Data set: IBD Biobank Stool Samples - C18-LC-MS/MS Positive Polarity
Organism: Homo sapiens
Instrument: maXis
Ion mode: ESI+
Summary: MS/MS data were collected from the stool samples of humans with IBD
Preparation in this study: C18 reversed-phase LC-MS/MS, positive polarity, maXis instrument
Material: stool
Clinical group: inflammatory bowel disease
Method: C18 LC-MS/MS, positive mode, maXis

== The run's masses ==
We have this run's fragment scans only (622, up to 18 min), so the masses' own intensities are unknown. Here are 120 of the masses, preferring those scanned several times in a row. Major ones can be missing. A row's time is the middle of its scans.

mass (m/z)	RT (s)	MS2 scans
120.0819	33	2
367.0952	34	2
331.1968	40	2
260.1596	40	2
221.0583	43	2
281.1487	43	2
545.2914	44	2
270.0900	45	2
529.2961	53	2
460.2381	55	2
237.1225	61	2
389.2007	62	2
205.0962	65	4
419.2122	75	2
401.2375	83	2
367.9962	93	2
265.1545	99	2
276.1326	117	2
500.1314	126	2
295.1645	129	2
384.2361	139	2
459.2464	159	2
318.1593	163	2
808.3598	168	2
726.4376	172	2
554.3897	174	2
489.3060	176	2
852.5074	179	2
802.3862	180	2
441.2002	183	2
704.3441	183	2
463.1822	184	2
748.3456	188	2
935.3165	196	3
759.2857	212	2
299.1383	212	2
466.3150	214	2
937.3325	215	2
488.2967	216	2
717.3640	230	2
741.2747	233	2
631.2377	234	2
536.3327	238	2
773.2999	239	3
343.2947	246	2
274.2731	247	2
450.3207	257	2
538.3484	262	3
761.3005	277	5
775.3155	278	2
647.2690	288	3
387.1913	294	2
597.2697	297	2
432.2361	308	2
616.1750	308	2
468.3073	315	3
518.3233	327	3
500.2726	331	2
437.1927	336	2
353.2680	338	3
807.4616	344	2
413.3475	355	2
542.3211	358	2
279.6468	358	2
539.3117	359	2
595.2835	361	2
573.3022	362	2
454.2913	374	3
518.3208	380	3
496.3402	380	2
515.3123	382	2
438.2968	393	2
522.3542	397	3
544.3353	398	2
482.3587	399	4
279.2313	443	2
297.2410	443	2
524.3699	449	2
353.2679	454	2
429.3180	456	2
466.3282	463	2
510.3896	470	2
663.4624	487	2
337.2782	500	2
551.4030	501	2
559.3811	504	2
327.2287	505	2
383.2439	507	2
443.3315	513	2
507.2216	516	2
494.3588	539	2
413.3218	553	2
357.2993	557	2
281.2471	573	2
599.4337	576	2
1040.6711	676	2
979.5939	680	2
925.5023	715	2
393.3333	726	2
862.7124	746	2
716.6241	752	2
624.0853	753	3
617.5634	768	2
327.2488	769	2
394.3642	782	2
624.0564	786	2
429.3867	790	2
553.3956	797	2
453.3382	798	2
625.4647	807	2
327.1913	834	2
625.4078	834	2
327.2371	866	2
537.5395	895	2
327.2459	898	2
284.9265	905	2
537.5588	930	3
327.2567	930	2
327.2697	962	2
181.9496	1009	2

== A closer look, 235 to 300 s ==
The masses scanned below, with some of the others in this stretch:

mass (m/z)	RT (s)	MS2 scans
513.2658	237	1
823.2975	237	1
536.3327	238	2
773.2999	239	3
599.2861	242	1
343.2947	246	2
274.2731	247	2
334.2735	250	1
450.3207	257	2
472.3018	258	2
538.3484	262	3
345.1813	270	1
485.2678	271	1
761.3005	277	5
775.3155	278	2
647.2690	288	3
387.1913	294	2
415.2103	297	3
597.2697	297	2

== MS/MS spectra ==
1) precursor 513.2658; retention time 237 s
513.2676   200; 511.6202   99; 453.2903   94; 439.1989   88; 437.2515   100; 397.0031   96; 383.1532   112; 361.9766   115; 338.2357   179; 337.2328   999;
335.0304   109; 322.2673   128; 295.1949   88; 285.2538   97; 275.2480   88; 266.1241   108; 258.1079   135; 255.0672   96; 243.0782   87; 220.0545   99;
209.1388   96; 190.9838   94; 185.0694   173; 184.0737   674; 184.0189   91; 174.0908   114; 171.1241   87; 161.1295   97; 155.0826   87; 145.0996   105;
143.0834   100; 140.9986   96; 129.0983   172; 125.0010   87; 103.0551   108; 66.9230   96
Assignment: Mass differences fit C6H8O6 to 337.2328. Small ions: 103.0551 C8H7+. No confident formula. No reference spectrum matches.

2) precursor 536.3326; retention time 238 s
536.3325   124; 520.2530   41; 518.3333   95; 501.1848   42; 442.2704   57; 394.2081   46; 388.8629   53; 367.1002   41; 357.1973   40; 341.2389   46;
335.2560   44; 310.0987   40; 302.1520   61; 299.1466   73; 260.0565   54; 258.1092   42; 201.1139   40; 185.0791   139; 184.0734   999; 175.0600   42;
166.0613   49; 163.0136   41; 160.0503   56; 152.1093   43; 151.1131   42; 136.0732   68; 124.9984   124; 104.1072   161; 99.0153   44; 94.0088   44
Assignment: Likely the lipid PC 18:1 (C26H50NO8P, [M+H]+).
Assigned peaks: 536.3325 C26H51NO8P+ (precursor) | 442.2704 C23H41NO5P+ | 335.2560 C21H35O3+ | 302.1520 C14H25NO4P+ | 258.1092 C8H21NO6P+ | 184.0734 C5H15NO4P+ | 175.0600 C7H11O5+ | 104.1072 C5H14NO+

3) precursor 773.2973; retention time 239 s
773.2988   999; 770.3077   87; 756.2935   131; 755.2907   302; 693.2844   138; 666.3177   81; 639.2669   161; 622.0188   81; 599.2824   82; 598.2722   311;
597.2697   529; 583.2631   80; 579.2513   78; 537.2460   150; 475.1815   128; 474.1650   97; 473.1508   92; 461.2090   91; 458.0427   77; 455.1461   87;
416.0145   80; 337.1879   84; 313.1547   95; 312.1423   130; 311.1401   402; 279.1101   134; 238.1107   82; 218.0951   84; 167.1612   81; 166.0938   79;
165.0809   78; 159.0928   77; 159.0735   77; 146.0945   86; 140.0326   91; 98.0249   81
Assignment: Mass differences fit H2O to 755.2907, C6H8O6 to 597.2697. No confident formula. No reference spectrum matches.

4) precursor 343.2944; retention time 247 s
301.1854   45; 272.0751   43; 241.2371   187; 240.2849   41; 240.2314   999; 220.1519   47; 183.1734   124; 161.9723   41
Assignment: The ion is C19H39N2O3+. Likely class: Carboxylic acids and derivatives.
Assigned peaks: 240.2314 C15H30NO+ | 183.1734 C12H23O+

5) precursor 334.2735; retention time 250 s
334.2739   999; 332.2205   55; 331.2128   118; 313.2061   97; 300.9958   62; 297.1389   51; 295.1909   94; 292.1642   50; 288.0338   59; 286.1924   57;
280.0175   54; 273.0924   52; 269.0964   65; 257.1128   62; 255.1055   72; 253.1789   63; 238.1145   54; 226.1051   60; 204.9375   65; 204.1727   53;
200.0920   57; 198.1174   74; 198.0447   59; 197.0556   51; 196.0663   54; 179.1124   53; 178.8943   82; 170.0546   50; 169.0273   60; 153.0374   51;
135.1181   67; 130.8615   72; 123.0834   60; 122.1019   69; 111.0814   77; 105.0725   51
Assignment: Ion formula probably C21H36NO2+.

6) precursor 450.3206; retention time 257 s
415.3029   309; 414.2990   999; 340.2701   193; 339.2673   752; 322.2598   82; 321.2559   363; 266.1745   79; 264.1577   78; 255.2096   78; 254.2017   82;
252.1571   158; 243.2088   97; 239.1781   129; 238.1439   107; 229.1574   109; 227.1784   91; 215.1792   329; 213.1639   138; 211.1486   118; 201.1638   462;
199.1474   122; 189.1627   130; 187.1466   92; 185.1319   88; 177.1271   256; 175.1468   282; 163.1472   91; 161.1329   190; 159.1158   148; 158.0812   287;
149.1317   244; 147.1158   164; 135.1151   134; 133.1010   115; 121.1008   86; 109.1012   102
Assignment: [M+H]+ of C26H43NO5: Glycoursodeoxycholic acid, CC(CCC(=O)NCC(=O)O)C1CCC2C3C(O)CC4CC(O)CCC4(C)C3CCC12C, or an isomer much like it. Likely class: Steroids and steroid derivatives.
Assigned peaks: 414.2990 C26H40NO3+ | 339.2673 C24H35O+ | 321.2559 C24H33+ | 266.1745 C15H24NO3+ | 264.1577 C15H22NO3+ | 255.2096 C19H27+ | 243.2088 C18H27+ | 239.1781 C18H23+ | 238.1439 C13H20NO3+ | 229.1574 C16H21O+ | 227.1784 C17H23+ | 215.1792 C16H23+ | 213.1639 C16H21+ | 211.1486 C16H19+ | 201.1638 C15H21+ | 199.1474 C15H19+ | 189.1627 C14H21+ | 187.1466 C14H19+ | 185.1319 C14H17+ | 177.1271 C12H17O+ | 175.1468 C13H19+ | 163.1472 C12H19+ | 161.1329 C12H17+ | 159.1158 C12H15+ | 158.0812 C7H12NO3+ | 149.1317 C11H17+ | 147.1158 C11H15+ | 133.1010 C10H13+ | 121.1008 C9H13+ | 109.1012 C8H13+
Structure candidates for C26H43NO5 [M+H]+, most likely first: 0.50 Glycoursodeoxycholic acid, CC(CCC(=O)NCC(=O)O)C1CCC2C3C(O)CC4CC(O)CCC4(C)C3CCC12C | 0.03 glycodeoxycholic acid, CC(CCC(=O)NCC(=O)O)C1CCC2C3CCC4CC(O)CCC4(C)C3CC(O)C12C | 0.47 none of these

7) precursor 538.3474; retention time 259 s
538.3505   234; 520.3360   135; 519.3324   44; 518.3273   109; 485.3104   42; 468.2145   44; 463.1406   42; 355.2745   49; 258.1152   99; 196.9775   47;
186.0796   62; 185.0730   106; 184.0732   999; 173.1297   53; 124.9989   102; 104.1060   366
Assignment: C26H53NO8P+; most likely C26H52NO8P as [M+H]+. No structure assigned. Likely class: Glycerophospholipids.
Assigned peaks: 538.3505 C26H53NO8P+ (precursor) | 520.3360 C26H51NO7P+ | 184.0732 C5H15NO4P+ | 124.9989 C2H6O4P+ | 104.1060 C5H14NO+

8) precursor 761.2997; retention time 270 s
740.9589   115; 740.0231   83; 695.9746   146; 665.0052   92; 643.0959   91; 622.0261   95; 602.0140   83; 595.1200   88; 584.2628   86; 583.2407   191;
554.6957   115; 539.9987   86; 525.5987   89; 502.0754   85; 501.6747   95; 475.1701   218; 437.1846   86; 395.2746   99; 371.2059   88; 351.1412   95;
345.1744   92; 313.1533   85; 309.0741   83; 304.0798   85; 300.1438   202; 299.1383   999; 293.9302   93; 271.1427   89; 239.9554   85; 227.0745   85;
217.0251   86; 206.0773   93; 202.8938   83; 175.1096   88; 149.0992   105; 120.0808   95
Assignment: [M+H]+ of C39H44N4O12; a weak lead is Bilirubin glucuronide, C=CC1=C(C)C(=Cc2[nH]c(Cc3[nH]c(C=C4NC(=O)C(C)=C4C=C)c(C)c3CCC(=O)O)c(CCC(=O)OC3OC(C(=O)O)C(O)C(O)C3O)c2C)NC1=O or something close to it. Likely class: Tetrapyrroles and derivatives. A better scan would help confirm this.
Assigned peaks: 313.1533 C18H21N2O3+ | 299.1383 C17H19N2O3+ | 271.1427 C16H19N2O2+ | 206.0773 C6H12N3O5+ | 120.0808 C8H10N+
Structure candidates for C39H44N4O12 [M+H]+, most likely first: 0.21 Bilirubin glucuronide, C=CC1=C(C)C(=Cc2[nH]c(Cc3[nH]c(C=C4NC(=O)C(C)=C4C=C)c(C)c3CCC(=O)O)c(CCC(=O)OC3OC(C(=O)O)C(O)C(O)C3O)c2C)NC1=O | 0.19 mono(glucosyluronic acid)bilirubin, C=CC1=C(C)C(=Cc2[nH]c(Cc3[nH]c(C=C4NC(=O)C(C)=C4C=C)c(C)c3CCC(=O)OC3OC(C(=O)O)C(O)C(O)C3O)c(CCC(=O)O)c2C)NC1=O | 0.03 C=CC1=C(C)C(=Cc2[nH]c(Cc3[nH]c(C=C4NC(=O)C(C)=C4C=C)c(C)c3CCC(=O)O)c(CCC(=O)OC3C(O)C(O)OC(C(=O)O)C3O)c2C)NC1=O | 0.03 C=CC1=C(C)C(=Cc2[nH]c(Cc3[nH]c(C=C4NC(=O)C(C)=C4C=C)c(C)c3CCC(=O)O)c(CCC(=O)OC3C(O)OC(C(=O)O)C(O)C3O)c2C)NC1=O | 0.54 none of these

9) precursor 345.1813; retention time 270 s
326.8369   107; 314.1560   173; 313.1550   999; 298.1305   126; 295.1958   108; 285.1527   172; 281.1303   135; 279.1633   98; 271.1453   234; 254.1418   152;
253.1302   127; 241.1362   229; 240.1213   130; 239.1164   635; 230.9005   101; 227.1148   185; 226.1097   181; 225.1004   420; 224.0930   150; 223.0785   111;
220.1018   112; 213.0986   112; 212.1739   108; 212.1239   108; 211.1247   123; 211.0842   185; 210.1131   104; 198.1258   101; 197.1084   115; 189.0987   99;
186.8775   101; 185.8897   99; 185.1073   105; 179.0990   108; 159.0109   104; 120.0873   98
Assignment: Ion formula probably C19H25N2O4+.
Assigned peaks: 313.1550 C18H21N2O3+ | 298.1305 C17H18N2O3+• | 281.1303 C17H17N2O2+ | 271.1453 C16H19N2O2+ | 254.1418 C16H18N2O+• | 253.1302 C13H19NO4+• | 239.1164 C15H15N2O+ | 227.1148 C11H17NO4+• | 226.1097 C14H14N2O+• | 225.1004 C14H13N2O+ | 224.0930 C11H14NO4+ | 213.0986 C10H15NO4+• | 211.0842 C10H13NO4+• | 210.1131 C11H16NO3+ | 197.1084 C13H13N2+ | 185.1073 C12H13N2+
Structure candidates for C19H24N2O4 [M+H]+, most likely first: 0.23 COCCN1C(=O)C(=Cc2ccc(N(C)C)cc2)C(C(=O)OC)=C1C | 0.05 CCC(=Nc1ccc(N)cc1)C1=C(O)C(C(=O)OC)C(C)(C)CC1=O | 0.72 none of these

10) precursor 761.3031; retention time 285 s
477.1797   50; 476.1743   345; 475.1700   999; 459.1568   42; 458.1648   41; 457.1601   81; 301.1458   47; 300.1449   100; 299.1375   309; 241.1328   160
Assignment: C39H45N4O12+; most likely C39H44N4O12 as [M+H]+. No structure assigned. Likely class: Tetrapyrroles and derivatives.
Assigned peaks: 458.1648 C20H28NO11+ | 457.1601 C23H25N2O8+ | 300.1449 C14H22NO6+ | 299.1375 C17H19N2O3+ | 241.1328 C15H17N2O+
Structure candidates for C39H44N4O12 [M+H]+, most likely first: 0.22 Bilirubin glucuronide, C=CC1=C(C)C(=Cc2[nH]c(Cc3[nH]c(C=C4NC(=O)C(C)=C4C=C)c(C)c3CCC(=O)O)c(CCC(=O)OC3OC(C(=O)O)C(O)C(O)C3O)c2C)NC1=O | 0.13 mono(glucosyluronic acid)bilirubin, C=CC1=C(C)C(=Cc2[nH]c(Cc3[nH]c(C=C4NC(=O)C(C)=C4C=C)c(C)c3CCC(=O)OC3OC(C(=O)O)C(O)C(O)C3O)c(CCC(=O)O)c2C)NC1=O | 0.12 C=CC1=C(C)C(=Cc2[nH]c(Cc3[nH]c(C=C4NC(=O)C(C)=C4C=C)c(C)c3CCC(=O)O)c(CCC(=O)OC3C(O)OC(C(=O)O)C(O)C3O)c2C)NC1=O | 0.04 C=CC1=C(C)C(=Cc2[nH]c(Cc3[nH]c(C=C4NC(=O)C(C)=C4C=C)c(C)c3CCC(=O)OC3C(O)C(O)OC(C(=O)O)C3O)c(CCC(=O)O)c2C)NC1=O | 0.03 C=CC1=C(C)C(=Cc2[nH]c(Cc3[nH]c(C=C4NC(=O)C(C)=C4C=C)c(C)c3CCC(=O)O)c(CCC(=O)OC3C(O)C(O)OC(C(=O)O)C3O)c2C)NC1=O | 0.46 none of these

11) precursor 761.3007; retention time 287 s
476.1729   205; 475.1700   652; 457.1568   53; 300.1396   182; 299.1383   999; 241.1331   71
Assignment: [M+H]+ of C39H44N4O12; a weak lead is Bilirubin glucuronide, C=CC1=C(C)C(=Cc2[nH]c(Cc3[nH]c(C=C4NC(=O)C(C)=C4C=C)c(C)c3CCC(=O)O)c(CCC(=O)OC3OC(C(=O)O)C(O)C(O)C3O)c2C)NC1=O or something close to it. Likely class: Tetrapyrroles and derivatives.
Assigned peaks: 299.1383 C17H19N2O3+ | 241.1331 C15H17N2O+
Structure candidates for C39H44N4O12 [M+H]+, most likely first: 0.23 Bilirubin glucuronide, C=CC1=C(C)C(=Cc2[nH]c(Cc3[nH]c(C=C4NC(=O)C(C)=C4C=C)c(C)c3CCC(=O)O)c(CCC(=O)OC3OC(C(=O)O)C(O)C(O)C3O)c2C)NC1=O | 0.21 mono(glucosyluronic acid)bilirubin, C=CC1=C(C)C(=Cc2[nH]c(Cc3[nH]c(C=C4NC(=O)C(C)=C4C=C)c(C)c3CCC(=O)OC3OC(C(=O)O)C(O)C(O)C3O)c(CCC(=O)O)c2C)NC1=O | 0.03 C=CC1=C(C)C(=Cc2[nH]c(Cc3[nH]c(C=C4NC(=O)C(C)=C4C=C)c(C)c3CCC(=O)O)c(CCC(=O)OC3C(O)C(O)OC(C(=O)O)C3O)c2C)NC1=O | 0.03 C=CC1=C(C)C(=Cc2[nH]c(Cc3[nH]c(C=C4NC(=O)C(C)=C4C=C)c(C)c3CCC(=O)O)c(CCC(=O)OC3C(O)OC(C(=O)O)C(O)C3O)c2C)NC1=O | 0.50 none of these

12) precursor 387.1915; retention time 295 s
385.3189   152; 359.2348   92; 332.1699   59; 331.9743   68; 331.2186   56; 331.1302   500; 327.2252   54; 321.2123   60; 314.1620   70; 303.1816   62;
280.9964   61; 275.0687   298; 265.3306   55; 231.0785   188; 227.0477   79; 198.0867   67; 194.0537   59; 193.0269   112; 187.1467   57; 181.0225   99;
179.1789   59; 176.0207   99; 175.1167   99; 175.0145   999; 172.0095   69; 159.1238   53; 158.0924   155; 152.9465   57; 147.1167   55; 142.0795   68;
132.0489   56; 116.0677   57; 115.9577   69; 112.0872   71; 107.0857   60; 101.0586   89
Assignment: C21H27N2O5+; most likely C21H26N2O5 as [M+H]+. No structure assigned.
Assigned peaks: 331.1302 C17H19N2O5+ | 187.1467 C14H19+ | 179.1789 C13H23+ | 147.1167 C11H15+ | 107.0857 C8H11+ | 101.0586 C5H9O2+

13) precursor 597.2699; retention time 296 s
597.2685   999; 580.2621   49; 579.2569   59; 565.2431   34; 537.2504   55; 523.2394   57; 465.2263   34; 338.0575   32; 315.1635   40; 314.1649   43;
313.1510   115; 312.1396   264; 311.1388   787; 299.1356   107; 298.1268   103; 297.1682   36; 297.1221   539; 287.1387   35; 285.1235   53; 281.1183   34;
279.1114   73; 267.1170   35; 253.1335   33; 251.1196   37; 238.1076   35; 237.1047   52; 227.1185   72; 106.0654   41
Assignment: C34H37N4O6+; most likely C34H36N4O6 as [M+H]+. No structure assigned. Likely class: Tetrapyrroles and derivatives.
Assigned peaks: 597.2685 C34H37N4O6+ (precursor) | 579.2569 C34H35N4O5+ | 565.2431 C33H33N4O5+ | 537.2504 C32H33N4O4+ | 314.1649 C21H20N3+ | 313.1510 C13H21N4O5+ | 311.1388 C18H19N2O3+ | 299.1356 C12H19N4O5+ | 297.1682 C16H25O5+ | 297.1221 C17H17N2O3+ | 287.1387 C16H19N2O3+ | 285.1235 C16H17N2O3+ | 281.1183 C18H17O3+ | 279.1114 C17H15N2O2+ | 267.1170 C21H15+ | 253.1335 C16H17N2O+ | 251.1196 C16H15N2O+ | 238.1076 C12H16NO4+ | 227.1185 C14H15N2O+ | 106.0654 C7H8N+
Structure candidates for C34H36N4O6 [M+H]+, most likely first: 0.05 C=CC1=C(C)C(C=c2[nH]c(=Cc3[nH]c(C=C4NC(=O)C(C)=C4C=C)c(C)c3CCC(=O)O)c(CCC(=O)OC)c2C)=NC1=O (in silico) | 0.05 C=CC1=C(C)C(C=c2[nH]c(=Cc3[nH]c(C=C4NC(=O)C(C)=C4C=C)c(C)c3CCC(=O)OC)c(CCC(=O)O)c2C)=NC1=O (in silico) | 0.90 none of these

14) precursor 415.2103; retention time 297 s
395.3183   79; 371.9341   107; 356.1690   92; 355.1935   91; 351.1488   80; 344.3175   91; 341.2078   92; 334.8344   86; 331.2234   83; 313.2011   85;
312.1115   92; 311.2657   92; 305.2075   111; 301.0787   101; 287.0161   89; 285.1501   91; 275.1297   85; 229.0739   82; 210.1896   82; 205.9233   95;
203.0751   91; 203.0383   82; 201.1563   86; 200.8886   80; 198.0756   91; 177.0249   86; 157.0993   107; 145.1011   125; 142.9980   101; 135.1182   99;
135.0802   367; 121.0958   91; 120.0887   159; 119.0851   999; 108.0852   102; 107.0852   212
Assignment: Ion formula probably C24H31O6+. A better scan would help confirm this.
Assigned peaks: 285.1501 C18H21O3+ | 145.1011 C11H13+ | 142.9980 C5H3O5+ | 135.0802 C9H11O+ | 119.0851 C9H11+ | 107.0852 C8H11+

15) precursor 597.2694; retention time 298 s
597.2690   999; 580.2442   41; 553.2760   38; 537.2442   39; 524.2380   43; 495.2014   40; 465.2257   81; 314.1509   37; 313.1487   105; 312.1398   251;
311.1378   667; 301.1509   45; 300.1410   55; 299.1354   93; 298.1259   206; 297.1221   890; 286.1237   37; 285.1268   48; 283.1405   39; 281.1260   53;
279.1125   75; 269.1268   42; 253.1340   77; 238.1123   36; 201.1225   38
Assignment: C34H37N4O6+; most likely C34H36N4O6 as [M+H]+. No structure assigned. Likely class: Tetrapyrroles and derivatives.
Assigned peaks: 597.2690 C34H37N4O6+ (precursor) | 580.2442 C34H34N3O6+ | 495.2014 C29H27N4O4+ | 313.1487 C13H21N4O5+ | 311.1378 C18H19N2O3+ | 301.1509 C12H21N4O5+ | 299.1354 C12H19N4O5+ | 297.1221 C17H17N2O3+ | 286.1237 C20H16NO+ | 285.1268 C21H17O+ | 283.1405 C12H19N4O4+ | 279.1125 C17H15N2O2+ | 269.1268 C16H17N2O2+ | 253.1340 C16H17N2O+ | 201.1225 C9H17N2O3+
Structure candidates for C34H36N4O6 [M+H]+, most likely first: 0.05 C=CC1=C(C)C(C=c2[nH]c(=Cc3[nH]c(C=C4NC(=O)C(C)=C4C=C)c(C)c3CCC(=O)O)c(CCC(=O)OC)c2C)=NC1=O (in silico) | 0.05 C=CC1=C(C)C(C=c2[nH]c(=Cc3[nH]c(C=C4NC(=O)C(C)=C4C=C)c(C)c3CCC(=O)OC)c(CCC(=O)O)c2C)=NC1=O (in silico) | 0.90 none of these

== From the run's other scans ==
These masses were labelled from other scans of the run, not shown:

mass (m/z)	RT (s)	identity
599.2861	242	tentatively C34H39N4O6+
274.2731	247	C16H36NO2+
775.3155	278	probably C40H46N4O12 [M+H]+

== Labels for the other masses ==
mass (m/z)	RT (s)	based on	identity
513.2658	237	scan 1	unknown
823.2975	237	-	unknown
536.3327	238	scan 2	likely PC 18:1, C26H50NO8P [M+H]+
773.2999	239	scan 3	unknown
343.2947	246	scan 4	C19H39N2O3+
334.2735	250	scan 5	tentatively C21H36NO2+
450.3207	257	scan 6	Glycoursodeoxycholic acid or an isomer, C26H43NO5 [M+H]+
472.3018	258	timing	probably [M+Na]+ of the molecule that gives 450.3207 (Glycoursodeoxycholic acid or an isomer)
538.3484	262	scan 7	probably C26H52NO8P [M+H]+
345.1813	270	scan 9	tentatively C19H25N2O4+
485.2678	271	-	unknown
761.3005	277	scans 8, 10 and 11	tentatively Bilirubin glucuronide or an isomer, C39H44N4O12 [M+H]+
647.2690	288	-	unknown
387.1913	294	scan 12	probably C21H26N2O5 [M+H]+
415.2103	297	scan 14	tentatively C24H31O6+
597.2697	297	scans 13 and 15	probably C34H36N4O6 [M+H]+

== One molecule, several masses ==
- At 257 s, 2 masses probably come from one molecule, Glycoursodeoxycholic acid or an isomer (C26H43NO5): 450.3207 [M+H]+ and 472.3018 [M+Na]+.